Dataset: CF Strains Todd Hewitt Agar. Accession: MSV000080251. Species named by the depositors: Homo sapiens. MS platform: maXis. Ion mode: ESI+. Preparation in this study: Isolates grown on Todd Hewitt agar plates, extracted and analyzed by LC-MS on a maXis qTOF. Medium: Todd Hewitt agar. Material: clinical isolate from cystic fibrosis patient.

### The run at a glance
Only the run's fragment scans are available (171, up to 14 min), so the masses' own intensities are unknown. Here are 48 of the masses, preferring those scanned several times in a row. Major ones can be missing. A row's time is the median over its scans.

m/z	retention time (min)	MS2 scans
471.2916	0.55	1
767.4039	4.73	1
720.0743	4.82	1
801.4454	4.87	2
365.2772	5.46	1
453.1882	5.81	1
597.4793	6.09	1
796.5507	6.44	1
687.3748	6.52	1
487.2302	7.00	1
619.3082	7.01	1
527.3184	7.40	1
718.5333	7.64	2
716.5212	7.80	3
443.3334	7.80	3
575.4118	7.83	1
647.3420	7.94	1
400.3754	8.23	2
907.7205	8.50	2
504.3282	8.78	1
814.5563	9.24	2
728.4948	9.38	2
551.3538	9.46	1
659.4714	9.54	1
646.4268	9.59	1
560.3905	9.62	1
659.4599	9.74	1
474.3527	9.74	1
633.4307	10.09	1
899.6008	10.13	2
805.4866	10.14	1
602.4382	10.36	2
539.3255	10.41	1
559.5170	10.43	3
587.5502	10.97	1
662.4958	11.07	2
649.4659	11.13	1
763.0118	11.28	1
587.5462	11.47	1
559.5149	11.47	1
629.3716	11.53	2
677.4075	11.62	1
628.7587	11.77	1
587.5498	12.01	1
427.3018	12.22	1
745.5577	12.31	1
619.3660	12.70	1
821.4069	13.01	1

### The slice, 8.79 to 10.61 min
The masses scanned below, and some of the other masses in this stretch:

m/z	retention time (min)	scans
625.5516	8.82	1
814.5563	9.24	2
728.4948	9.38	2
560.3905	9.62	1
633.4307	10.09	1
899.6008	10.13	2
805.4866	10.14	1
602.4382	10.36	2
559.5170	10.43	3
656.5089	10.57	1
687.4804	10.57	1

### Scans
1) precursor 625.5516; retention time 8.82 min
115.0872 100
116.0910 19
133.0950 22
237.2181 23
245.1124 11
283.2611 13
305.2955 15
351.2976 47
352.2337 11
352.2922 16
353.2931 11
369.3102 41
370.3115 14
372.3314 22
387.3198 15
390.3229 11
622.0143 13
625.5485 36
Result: Tentative composition C37H73N2O5+. Class: Carboxylic acids and derivatives.
Fragment ions: 625.5485: C37H73N2O5+ precursor | 390.3229: C21H44NO5+ | 387.3198: C21H43N2O4+ | 369.3102: C21H41N2O3+ | 351.2976: C21H39N2O2+ | 305.2955: C20H37N2+ | 283.2611: C18H35O2+ | 245.1124: C10H17N2O5+ | 115.0872: C5H11N2O+
Chance of each structure for C37H72N2O5 [M+H]+: CCCCCCCCCCCCCCCC(=O)OC(CCCCCCCCCCCCC)CC(=O)NC(CCCN)C(=O)O (0.19) | CCCCCCCCCCCCCCCC(=O)OC(CCCCCCCC)CCCCCCC(=O)NC(CCCN)C(=O)O (0.12) | CCCCCCCCCCCCCCCC(=O)OC(CCCCCCCCCCCCCC)C(=O)NC(CCCN)C(=O)O (0.03) | something else (0.66)

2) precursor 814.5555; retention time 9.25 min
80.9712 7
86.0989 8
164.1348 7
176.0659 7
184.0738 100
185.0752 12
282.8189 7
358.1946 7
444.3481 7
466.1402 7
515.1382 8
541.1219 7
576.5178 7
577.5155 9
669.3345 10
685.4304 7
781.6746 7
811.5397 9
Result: Tentative composition C44H81NO10P+. Class: Glycerophospholipids.
Fragment ions: 577.5155: C37H69O4+ | 576.5178: C33H70NO6+ | 444.3481: C28H46NO3+

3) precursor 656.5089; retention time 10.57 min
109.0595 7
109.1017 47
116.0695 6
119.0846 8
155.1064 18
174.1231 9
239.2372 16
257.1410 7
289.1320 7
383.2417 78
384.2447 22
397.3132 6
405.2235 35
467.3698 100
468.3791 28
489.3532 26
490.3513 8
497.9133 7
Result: Tentative composition C37H70NO8+. Class: Fatty Acyls.
Fragment ions: 467.3698: C28H51O5+ | 383.2417: C21H35O6+ | 239.2372: C16H31O+ | 155.1064: C9H15O2+ | 119.0846: C9H11+ | 109.1017: C8H13+
Chance of each structure for C37H66O8 [M+NH4]+: Bullatalicin, CCCCCCCCCCC(O)C1CCC(C(O)CCC(O)C2CCC(CCCCCCCC(O)CC3=CC(C)OC3=O)O2)O1 (0.07) | CCCCCCCCCCC(O)C1CCC(C2CCC(C(O)CCC(O)CCCCCCCC(O)CC3=CC(C)OC3=O)O2)O1 (0.04) | Mucocin, CCCCCCCCCCC1OC(C(O)CCC(O)C2CCC(CCCCCCCC(O)CC3=CC(C)OC3=O)O2)CCC1O (0.03) | something else (0.86)

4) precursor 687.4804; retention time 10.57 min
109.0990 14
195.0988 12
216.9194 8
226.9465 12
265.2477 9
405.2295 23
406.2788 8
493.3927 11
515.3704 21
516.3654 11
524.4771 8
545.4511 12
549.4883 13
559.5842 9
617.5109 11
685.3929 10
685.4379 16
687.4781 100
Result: Tentative composition C39H68NaO8+.

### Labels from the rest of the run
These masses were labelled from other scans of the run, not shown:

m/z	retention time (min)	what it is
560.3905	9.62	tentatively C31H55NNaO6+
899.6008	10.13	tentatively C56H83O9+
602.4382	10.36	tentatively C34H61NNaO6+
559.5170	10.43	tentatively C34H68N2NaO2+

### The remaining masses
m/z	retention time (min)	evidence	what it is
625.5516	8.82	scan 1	tentatively C37H73N2O5+
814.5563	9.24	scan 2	tentatively C44H81NO10P+
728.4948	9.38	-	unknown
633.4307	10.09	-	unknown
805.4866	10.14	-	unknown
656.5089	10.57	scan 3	tentatively C37H70NO8+
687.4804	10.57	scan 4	tentatively C39H68NaO8+